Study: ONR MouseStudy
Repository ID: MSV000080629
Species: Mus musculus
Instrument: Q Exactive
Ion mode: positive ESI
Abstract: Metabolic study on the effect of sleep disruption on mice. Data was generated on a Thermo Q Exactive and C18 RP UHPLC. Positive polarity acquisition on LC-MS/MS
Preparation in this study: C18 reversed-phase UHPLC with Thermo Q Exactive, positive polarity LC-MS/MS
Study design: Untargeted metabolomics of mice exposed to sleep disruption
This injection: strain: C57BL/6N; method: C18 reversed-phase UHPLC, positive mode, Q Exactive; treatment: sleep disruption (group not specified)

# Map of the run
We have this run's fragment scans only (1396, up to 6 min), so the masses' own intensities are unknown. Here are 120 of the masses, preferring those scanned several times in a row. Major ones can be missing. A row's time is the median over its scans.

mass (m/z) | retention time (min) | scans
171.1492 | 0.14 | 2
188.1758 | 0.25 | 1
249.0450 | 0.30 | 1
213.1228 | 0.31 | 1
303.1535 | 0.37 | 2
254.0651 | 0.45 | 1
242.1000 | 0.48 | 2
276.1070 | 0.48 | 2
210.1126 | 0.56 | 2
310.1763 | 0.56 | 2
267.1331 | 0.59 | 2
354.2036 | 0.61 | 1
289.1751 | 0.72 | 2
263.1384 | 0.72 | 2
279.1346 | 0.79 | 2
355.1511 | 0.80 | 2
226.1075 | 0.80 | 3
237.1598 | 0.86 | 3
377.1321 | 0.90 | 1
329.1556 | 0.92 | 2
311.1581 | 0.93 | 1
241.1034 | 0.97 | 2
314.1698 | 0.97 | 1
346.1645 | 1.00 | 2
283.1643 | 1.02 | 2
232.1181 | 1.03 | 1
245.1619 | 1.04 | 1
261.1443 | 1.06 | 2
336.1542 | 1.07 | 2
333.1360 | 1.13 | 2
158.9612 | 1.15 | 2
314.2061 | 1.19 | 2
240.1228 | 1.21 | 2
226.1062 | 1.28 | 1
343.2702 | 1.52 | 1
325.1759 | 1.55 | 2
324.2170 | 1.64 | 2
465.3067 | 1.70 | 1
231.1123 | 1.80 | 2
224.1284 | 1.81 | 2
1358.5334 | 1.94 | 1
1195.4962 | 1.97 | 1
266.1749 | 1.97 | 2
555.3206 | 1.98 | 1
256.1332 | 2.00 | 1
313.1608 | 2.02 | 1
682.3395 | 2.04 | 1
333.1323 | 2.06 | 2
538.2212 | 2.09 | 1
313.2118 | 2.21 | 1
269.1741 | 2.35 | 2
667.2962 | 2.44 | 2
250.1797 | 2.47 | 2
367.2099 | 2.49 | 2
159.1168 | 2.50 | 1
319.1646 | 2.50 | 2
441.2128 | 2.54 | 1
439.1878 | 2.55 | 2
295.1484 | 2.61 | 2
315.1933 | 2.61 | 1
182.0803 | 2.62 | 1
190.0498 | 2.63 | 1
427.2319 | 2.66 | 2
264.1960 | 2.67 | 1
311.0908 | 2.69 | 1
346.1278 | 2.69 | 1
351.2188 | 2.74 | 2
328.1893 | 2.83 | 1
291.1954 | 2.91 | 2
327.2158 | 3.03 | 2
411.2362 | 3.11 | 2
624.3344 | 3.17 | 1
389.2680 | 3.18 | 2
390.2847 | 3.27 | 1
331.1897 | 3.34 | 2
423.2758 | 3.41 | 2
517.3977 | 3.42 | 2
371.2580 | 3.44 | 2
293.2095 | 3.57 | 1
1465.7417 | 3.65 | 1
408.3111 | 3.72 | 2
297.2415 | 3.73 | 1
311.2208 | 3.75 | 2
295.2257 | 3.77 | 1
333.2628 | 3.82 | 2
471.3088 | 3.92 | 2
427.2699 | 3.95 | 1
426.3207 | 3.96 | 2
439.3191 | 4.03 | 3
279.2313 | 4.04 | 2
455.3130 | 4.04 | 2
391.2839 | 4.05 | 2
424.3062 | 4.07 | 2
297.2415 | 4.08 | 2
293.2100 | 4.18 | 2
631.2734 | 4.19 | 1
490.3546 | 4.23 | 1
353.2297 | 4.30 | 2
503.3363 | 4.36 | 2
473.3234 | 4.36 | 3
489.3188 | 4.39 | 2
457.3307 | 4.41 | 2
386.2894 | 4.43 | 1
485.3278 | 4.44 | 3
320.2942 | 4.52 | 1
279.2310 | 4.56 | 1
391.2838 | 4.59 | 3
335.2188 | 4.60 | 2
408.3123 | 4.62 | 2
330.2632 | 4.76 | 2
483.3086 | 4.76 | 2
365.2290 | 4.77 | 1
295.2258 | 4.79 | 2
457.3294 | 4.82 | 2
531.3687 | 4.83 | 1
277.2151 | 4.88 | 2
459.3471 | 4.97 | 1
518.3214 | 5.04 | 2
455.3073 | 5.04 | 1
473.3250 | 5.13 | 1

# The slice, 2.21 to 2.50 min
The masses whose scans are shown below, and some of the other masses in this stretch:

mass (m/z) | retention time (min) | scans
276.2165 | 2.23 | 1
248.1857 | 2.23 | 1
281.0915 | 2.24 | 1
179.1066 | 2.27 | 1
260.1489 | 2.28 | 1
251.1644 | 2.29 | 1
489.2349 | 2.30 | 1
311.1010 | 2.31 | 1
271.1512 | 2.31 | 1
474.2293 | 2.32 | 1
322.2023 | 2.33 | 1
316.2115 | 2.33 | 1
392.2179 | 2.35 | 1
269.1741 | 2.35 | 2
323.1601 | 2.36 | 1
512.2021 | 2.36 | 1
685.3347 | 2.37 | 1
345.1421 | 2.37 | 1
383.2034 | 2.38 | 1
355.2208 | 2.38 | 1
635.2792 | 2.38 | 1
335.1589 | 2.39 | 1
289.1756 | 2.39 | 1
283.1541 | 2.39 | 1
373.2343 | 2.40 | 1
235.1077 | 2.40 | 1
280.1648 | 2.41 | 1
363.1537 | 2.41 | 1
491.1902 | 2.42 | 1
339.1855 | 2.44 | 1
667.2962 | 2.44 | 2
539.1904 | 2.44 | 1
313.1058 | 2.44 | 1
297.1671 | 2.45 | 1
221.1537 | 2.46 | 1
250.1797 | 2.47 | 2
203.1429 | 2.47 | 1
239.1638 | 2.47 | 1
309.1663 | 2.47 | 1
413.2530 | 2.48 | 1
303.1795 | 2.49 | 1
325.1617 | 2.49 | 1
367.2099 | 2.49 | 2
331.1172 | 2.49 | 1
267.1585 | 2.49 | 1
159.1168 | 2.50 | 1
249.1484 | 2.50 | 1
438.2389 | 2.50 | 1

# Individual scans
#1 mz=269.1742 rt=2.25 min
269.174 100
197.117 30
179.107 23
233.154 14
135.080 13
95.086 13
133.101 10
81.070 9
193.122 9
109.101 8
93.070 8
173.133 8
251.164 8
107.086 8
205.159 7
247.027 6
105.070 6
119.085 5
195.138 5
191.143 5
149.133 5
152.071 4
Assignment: Level 4: C15H25O4+.
Annotated peaks: 81.070 C6H9+; 93.070 C7H9+; 95.086 C7H11+; 105.070 C8H9+; 107.086 C8H11+; 109.101 C8H13+; 119.085 C9H11+; 135.080 C9H11O+; 149.133 C11H17+; 173.133 C13H17+; 179.107 C11H15O2+ loss of C4H10O2; 191.143 C13H19O+ loss of C2H6O3; 193.122 C12H17O2+ loss of C3H8O2; 195.138 C12H19O2+ loss of C3H6O2; 197.117 C11H17O3+ loss of C4H8O; 205.159 C14H21O+ loss of CH2O2 + H2O; 233.154 C15H21O2+ loss of 2 H2O; 251.164 C15H23O3+ loss of H2O; 269.174 precursor

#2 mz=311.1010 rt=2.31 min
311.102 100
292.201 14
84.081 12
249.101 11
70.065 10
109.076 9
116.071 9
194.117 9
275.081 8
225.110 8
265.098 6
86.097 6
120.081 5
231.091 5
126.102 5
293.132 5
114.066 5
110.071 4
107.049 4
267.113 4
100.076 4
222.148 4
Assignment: Neutral losses: 2 H2O to 275.081, CO2 to 267.113. By mass alone: 120.081 C8H10N+, 116.071 C5H10NO2+, 109.076 C6H9N2+, 86.097 C5H12N+, 84.081 C5H10N+, 70.065 C4H8N+. Commonly read as 120.081 (phenylalanine immonium), 86.097 (leucine or isoleucine immonium), 84.081 (lysine or pipecolate immonium), though other structures fit.

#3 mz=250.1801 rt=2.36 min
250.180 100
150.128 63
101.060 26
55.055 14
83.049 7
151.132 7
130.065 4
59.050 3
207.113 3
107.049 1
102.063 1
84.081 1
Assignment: Ion formula C15H24NO2+; adduct and structure open. Estimated probability 1.00.
Annotated peaks: 55.055 C4H7+; 59.050 C3H7O+; 83.049 C5H7O+; 101.060 C5H9O2+; 130.065 C9H8N+; 150.128 C10H16N+; 250.180 precursor

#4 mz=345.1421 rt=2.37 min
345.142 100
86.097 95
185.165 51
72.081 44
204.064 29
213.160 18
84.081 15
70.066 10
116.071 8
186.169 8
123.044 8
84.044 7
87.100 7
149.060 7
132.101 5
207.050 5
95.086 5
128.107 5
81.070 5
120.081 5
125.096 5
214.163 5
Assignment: Best ion formula, uncertain: C18H21N2O5+. This ion alone may not settle the call. Estimated probability 0.59.
Annotated peaks: 70.066 C4H8N+; 72.081 C4H10N+; 81.070 C6H9+; 84.044 C4H6NO+; 84.081 C5H10N+; 86.097 C5H12N+; 95.086 C7H11+; 116.071 C5H10NO2+; 120.081 C8H10N+; 123.044 C7H7O2+; 125.096 C8H13O+; 128.107 C7H14NO+; 132.101 C6H14NO2+; 149.060 C9H9O2+; 345.142 precursor

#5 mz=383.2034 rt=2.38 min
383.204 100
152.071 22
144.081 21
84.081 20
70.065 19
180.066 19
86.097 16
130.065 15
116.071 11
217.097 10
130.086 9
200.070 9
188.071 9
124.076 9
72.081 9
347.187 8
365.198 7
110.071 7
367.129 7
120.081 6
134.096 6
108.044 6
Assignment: By mass alone: 144.081 C10H10N+, 134.096 C9H12N+, 130.065 C9H8N+, 120.081 C8H10N+, 116.071 C5H10NO2+, 86.097 C5H12N+, 84.081 C5H10N+, 72.081 C4H10N+, 70.065 C4H8N+. Commonly read as 130.065 (indole methylene), 120.081 (phenylalanine immonium), 86.097 (leucine or isoleucine immonium), though other structures fit.

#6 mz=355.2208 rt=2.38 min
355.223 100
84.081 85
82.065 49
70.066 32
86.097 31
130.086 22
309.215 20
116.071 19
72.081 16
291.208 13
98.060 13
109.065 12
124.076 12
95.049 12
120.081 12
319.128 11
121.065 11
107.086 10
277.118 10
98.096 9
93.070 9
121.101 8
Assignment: Ion C18H31N2O5+, likely [M+H]+ of C18H30N2O5; structure open. Estimated probability 0.70.
Annotated peaks: 70.066 C4H8N+; 72.081 C4H10N+; 82.065 C5H8N+; 84.081 C5H10N+; 86.097 C5H12N+; 93.070 C7H9+; 95.049 C6H7O+; 98.060 C5H8NO+; 98.096 C6H12N+; 107.086 C8H11+; 109.065 C7H9O+; 116.071 C5H10NO2+; 120.081 C8H10N+; 121.065 C8H9O+; 124.076 C7H10NO+; 130.086 C6H12NO2+; 291.208 C17H27N2O2+ loss of CH2O2 + H2O; 309.215 C17H29N2O3+ loss of CH2O2; 355.223 precursor

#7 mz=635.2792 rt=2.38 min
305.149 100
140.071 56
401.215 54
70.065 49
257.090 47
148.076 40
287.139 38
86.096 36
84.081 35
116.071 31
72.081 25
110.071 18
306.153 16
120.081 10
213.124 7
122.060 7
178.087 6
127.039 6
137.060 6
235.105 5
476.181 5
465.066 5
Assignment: By mass alone: 120.081 C8H10N+, 116.071 C5H10NO2+, 86.096 C5H12N+, 84.081 C5H10N+, 72.081 C4H10N+, 70.065 C4H8N+. Commonly read as 86.096 (leucine or isoleucine immonium), 84.081 (lysine or pipecolate immonium), 70.065 (proline immonium), though other structures fit.

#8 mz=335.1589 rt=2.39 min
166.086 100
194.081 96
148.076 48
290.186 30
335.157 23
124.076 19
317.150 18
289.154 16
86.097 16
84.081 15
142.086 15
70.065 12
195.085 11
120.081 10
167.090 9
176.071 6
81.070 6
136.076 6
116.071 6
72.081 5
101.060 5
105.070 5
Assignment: Ion C17H23N2O5+, likely [M+H]+ of C17H22N2O5; structure open. Estimated probability 0.75.
Annotated peaks: 70.065 C4H8N+; 72.081 C4H10N+; 81.070 C6H9+; 84.081 C5H10N+; 86.097 C5H12N+; 101.060 C5H9O2+; 105.070 C8H9+; 116.071 C5H10NO2+; 120.081 C8H10N+; 124.076 C7H10NO+; 136.076 C8H10NO+; 142.086 C7H12NO2+; 148.076 C9H10NO+; 166.086 C9H12NO2+; 176.071 C10H10NO2+; 194.081 C10H12NO3+; 289.154 C16H21N2O3+ loss of CH2O2; 317.150 C17H21N2O4+ loss of H2O; 335.157 precursor

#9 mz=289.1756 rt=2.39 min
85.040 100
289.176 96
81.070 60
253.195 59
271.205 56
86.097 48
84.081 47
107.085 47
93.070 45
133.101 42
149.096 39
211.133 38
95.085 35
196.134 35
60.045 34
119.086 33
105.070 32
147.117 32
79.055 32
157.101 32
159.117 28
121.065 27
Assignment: Neutral losses: C8H13NO5 to 86.097. By mass alone: 147.117 C11H15+, 119.086 C9H11+, 107.085 C8H11+, 105.070 C8H9+, 95.085 C7H11+, 93.070 C7H9+, 86.097 C5H12N+, 85.040 C3H5N2O+, 84.081 C5H10N+, 81.070 C6H9+, 79.055 C6H7+, 60.045 C2H6NO+. Commonly read as 86.097 (leucine or isoleucine immonium), 84.081 (lysine or pipecolate immonium), though other structures fit.

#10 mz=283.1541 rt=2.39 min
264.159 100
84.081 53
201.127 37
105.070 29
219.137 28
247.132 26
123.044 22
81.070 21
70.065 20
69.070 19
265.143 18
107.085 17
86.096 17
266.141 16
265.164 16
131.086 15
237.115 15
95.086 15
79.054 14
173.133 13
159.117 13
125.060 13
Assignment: Neutral losses: H2O to 265.143, CH2O2 + H2O to 219.137. By mass alone: 173.133 C13H17+, 159.117 C12H15+, 131.086 C10H11+, 107.085 C8H11+, 105.070 C8H9+, 95.086 C7H11+, 86.096 C5H12N+, 84.081 C5H10N+, 81.070 C6H9+, 79.054 C6H7+, 70.065 C4H8N+, 69.070 C5H9+. Commonly read as 86.096 (leucine or isoleucine immonium), 84.081 (lysine or pipecolate immonium), 70.065 (proline immonium), though other structures fit.

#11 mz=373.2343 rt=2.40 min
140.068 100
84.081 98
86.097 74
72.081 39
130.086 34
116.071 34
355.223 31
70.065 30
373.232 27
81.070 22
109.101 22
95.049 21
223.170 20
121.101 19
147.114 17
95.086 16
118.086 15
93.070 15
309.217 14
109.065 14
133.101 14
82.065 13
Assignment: Ion C18H33N2O6+, likely [M+H]+ of C18H32N2O6; structure open. Estimated probability 0.88. Class: Carboxylic acids and derivatives. A better scan would help confirm this.
Annotated peaks: 70.065 C4H8N+; 72.081 C4H10N+; 81.070 C6H9+; 82.065 C5H8N+; 84.081 C5H10N+; 86.097 C5H12N+; 93.070 C7H9+; 95.049 C6H7O+; 95.086 C7H11+; 109.065 C7H9O+; 109.101 C8H13+; 116.071 C5H10NO2+; 118.086 C5H12NO2+; 130.086 C6H12NO2+; 223.170 C14H23O2+; 309.217 C17H29N2O3+ loss of CH2O2 + H2O; 355.223 C18H31N2O5+ loss of H2O; 373.232 precursor

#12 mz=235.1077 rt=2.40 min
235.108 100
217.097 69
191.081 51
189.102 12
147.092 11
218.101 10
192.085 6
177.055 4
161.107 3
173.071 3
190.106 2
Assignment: Ion formula C12H15N2O3+; adduct and structure open. Estimated probability 1.00.
Annotated peaks: 147.092 C9H11N2+ loss of C3H4O3; 161.107 C10H13N2+ loss of C2H2O3; 173.071 C10H9N2O+ loss of C2H6O2; 177.055 C10H9O3+ loss of C2H6N2; 189.102 C11H13N2O+ loss of CH2O2; 191.081 C10H11N2O2+ loss of C2H4O; 217.097 C12H13N2O2+ loss of H2O; 235.108 precursor

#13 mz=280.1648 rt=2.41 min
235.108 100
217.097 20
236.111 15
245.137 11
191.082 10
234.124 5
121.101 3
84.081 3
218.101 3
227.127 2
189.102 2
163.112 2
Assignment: Best ion formula, uncertain: C14H22N3O3+. Estimated probability 0.66.
Annotated peaks: 191.082 C10H11N2O2+ loss of C4H11NO; 217.097 C12H13N2O2+; 234.124 C12H16N3O2+ loss of C2H6O; 235.108 C12H15N2O3+ loss of C2H7N

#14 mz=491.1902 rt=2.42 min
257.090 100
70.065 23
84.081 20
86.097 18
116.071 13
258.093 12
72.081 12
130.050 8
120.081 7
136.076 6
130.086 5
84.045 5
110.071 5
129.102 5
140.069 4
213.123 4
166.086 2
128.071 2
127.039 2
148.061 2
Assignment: Best ion formula, uncertain: C24H28N4NaO6+. Estimated probability 0.66.
Annotated peaks: 70.065 C4H8N+; 72.081 C4H10N+; 84.045 C4H6NO+; 84.081 C5H10N+; 86.097 C5H12N+; 110.071 C5H8N3+; 116.071 C5H10NO2+; 120.081 C8H10N+; 129.102 C6H13N2O+; 130.050 C5H8NO3+; 130.086 C6H12NO2+; 136.076 C8H10NO+

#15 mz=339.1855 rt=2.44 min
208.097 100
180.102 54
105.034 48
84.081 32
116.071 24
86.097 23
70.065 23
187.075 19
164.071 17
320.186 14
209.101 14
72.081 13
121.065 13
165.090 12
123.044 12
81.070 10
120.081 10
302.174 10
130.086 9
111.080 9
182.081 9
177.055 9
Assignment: By mass alone: 120.081 C8H10N+, 116.071 C5H10NO2+, 86.097 C5H12N+, 84.081 C5H10N+, 81.070 C6H9+, 72.081 C4H10N+, 70.065 C4H8N+. Commonly read as 86.097 (leucine or isoleucine immonium), 84.081 (lysine or pipecolate immonium), 70.065 (proline immonium), though other structures fit.

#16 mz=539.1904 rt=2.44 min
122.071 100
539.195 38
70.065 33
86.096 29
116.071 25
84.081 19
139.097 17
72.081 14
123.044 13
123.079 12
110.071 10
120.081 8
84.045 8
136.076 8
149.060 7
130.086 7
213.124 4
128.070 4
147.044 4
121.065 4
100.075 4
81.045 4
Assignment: By mass alone: 120.081 C8H10N+, 116.071 C5H10NO2+, 86.096 C5H12N+, 84.081 C5H10N+, 84.045 C4H6NO+, 72.081 C4H10N+, 70.065 C4H8N+. Commonly read as 86.096 (leucine or isoleucine immonium), 84.081 (lysine or pipecolate immonium), 70.065 (proline immonium), though other structures fit.

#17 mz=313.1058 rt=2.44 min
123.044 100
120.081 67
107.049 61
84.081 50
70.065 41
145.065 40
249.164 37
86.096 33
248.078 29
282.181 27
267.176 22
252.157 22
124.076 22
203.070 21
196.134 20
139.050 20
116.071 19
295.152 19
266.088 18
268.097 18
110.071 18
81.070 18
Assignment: Candidate ion formulas, none certain: C13H18ClN4O3+, score 0.12. By mass alone: 139.050 C6H7N2O2+, 120.081 C8H10N+, 116.071 C5H10NO2+, 86.096 C5H12N+, 84.081 C5H10N+, 81.070 C6H9+, 70.065 C4H8N+. Commonly read as 120.081 (phenylalanine immonium), 86.096 (leucine or isoleucine immonium), 84.081 (lysine or pipecolate immonium), though other structures fit.

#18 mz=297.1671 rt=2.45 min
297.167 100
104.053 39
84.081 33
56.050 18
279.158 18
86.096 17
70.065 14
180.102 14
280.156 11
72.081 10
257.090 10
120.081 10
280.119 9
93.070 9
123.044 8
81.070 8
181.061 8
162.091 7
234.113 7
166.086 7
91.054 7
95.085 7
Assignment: Neutral losses: H2O to 279.158. By mass alone: 120.081 C8H10N+, 95.085 C7H11+, 93.070 C7H9+, 91.054 C7H7+, 86.096 C5H12N+, 84.081 C5H10N+, 81.070 C6H9+, 72.081 C4H10N+, 70.065 C4H8N+, 56.050 C3H6N+. Commonly read as 120.081 (phenylalanine immonium), 91.054 (benzyl or tropylium), 86.096 (leucine or isoleucine immonium), though other structures fit.

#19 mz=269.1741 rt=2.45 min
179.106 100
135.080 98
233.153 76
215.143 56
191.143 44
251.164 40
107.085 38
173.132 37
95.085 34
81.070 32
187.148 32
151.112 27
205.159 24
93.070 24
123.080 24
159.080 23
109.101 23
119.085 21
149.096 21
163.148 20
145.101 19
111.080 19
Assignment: Ion C15H25O4+, likely [M+H]+ of C15H24O4; structure open. Estimated probability 0.87.
Candidates for C15H24O4 [M+H]+, with the chance of each: Deoxydihydro-artemisinin, CC1CCC2C(C)C(O)OC3OC4(C)CCC1C32O4, p=0.10; CC1CCC2C(C)COC3OC4(C)CCC1C32OO4, p=0.03; something else, p=0.87
Annotated peaks: 81.070 C6H9+; 93.070 C7H9+; 95.085 C7H11+; 107.085 C8H11+; 109.101 C8H13+; 111.080 C7H11O+; 119.085 C9H11+; 123.080 C8H11O+; 135.080 C9H11O+; 145.101 C11H13+; 149.096 C10H13O+; 151.112 C10H15O+; 163.148 C12H19+; 173.132 C13H17+; 179.106 C11H15O2+ loss of C4H10O2; 187.148 C14H19+; 191.143 C13H19O+ loss of C2H6O3; 205.159 C14H21O+ loss of CH2O2 + H2O; 215.143 C15H19O+ loss of 3 H2O; 233.153 C15H21O2+ loss of 2 H2O; 251.164 C15H23O3+ loss of H2O

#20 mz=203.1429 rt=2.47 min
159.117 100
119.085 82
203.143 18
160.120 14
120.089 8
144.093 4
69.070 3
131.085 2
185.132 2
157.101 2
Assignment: Ion formula C14H19O+; adduct and structure open. Estimated probability 0.99.
Annotated peaks: 119.085 C9H11+ loss of C5H8O; 159.117 C12H15+ loss of C2H4O; 203.143 precursor

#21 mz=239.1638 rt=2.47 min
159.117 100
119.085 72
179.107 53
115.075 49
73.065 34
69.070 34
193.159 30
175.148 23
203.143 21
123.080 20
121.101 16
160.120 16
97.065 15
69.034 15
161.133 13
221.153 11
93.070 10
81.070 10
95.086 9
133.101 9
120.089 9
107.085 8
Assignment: Ion formula C14H23O3+; adduct and structure open. Estimated probability 0.99.
Annotated peaks: 69.034 C4H5O+; 69.070 C5H9+; 73.065 C4H9O+; 81.070 C6H9+; 93.070 C7H9+; 95.086 C7H11+; 97.065 C6H9O+; 107.085 C8H11+; 115.075 C6H11O2+; 119.085 C9H11+; 123.080 C8H11O+; 159.117 C12H15+; 161.133 C12H17+ loss of C2H6O3; 175.148 C13H19+ loss of CH2O2 + H2O; 179.107 C11H15O2+ loss of C3H8O; 193.159 C13H21O+ loss of CH2O2; 203.143 C14H19O+ loss of 2 H2O; 221.153 C14H21O2+ loss of H2O

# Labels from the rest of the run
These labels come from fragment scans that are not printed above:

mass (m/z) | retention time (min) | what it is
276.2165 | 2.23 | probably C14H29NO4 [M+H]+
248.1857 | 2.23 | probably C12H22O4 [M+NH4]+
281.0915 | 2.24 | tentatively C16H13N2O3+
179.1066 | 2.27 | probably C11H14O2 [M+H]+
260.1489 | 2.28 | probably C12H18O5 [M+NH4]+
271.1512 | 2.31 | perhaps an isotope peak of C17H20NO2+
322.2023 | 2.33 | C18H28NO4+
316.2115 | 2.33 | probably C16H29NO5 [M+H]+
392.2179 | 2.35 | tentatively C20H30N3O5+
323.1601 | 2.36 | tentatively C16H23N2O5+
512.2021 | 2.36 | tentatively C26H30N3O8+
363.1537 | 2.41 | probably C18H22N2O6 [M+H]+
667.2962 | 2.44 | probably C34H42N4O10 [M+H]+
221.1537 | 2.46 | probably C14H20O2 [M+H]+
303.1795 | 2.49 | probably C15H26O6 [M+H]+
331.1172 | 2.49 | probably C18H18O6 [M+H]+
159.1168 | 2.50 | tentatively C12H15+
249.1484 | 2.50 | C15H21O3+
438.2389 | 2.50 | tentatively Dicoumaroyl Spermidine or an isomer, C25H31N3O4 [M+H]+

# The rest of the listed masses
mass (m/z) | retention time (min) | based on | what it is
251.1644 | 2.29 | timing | probably [M+H-H2O]+ of the molecule that gives 269.1741 (C15H24O4)
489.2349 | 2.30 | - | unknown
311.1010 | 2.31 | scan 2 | unknown
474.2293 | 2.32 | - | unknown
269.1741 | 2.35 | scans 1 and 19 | probably C15H24O4 [M+H]+
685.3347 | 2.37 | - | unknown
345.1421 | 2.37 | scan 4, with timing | probably [M+H-H2O]+ of the molecule that gives 363.1537 (C18H22N2O6)
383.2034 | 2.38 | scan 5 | unknown
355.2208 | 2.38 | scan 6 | probably C18H30N2O5 [M+H]+
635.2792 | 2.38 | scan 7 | unknown
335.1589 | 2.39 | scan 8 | probably C17H22N2O5 [M+H]+
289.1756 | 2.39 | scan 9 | unknown
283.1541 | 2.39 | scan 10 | unknown
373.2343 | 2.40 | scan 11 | probably C18H32N2O6 [M+H]+
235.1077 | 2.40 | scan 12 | C12H15N2O3+
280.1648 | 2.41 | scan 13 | tentatively C14H22N3O3+
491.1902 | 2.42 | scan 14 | tentatively C24H28N4NaO6+
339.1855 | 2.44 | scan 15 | unknown
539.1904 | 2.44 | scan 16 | unknown
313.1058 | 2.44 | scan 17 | unknown
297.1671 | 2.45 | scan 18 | unknown
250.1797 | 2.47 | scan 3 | C15H24NO2+
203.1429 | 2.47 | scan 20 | C14H19O+
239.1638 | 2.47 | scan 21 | C14H23O3+
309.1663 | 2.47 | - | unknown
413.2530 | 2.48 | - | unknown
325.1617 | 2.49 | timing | probably [M+Na]+ of the molecule that gives 303.1795 (C15H26O6)
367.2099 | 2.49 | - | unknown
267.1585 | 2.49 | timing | probably [M+H-2H2O]+ of the molecule that gives 303.1795 (C15H26O6)

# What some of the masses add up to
- At 2.35 min, 2 masses probably come from one molecule, C15H24O4: 269.1741 [M+H]+ and 251.1644 [M+H-H2O]+.
- At 2.41 min, 2 masses probably come from one molecule, C18H22N2O6: 363.1537 [M+H]+ and 345.1421 [M+H-H2O]+.
- At 2.49 min, 3 masses probably come from one molecule, C15H26O6: 303.1795 [M+H]+, 325.1617 [M+Na]+ and 267.1585 [M+H-2H2O]+.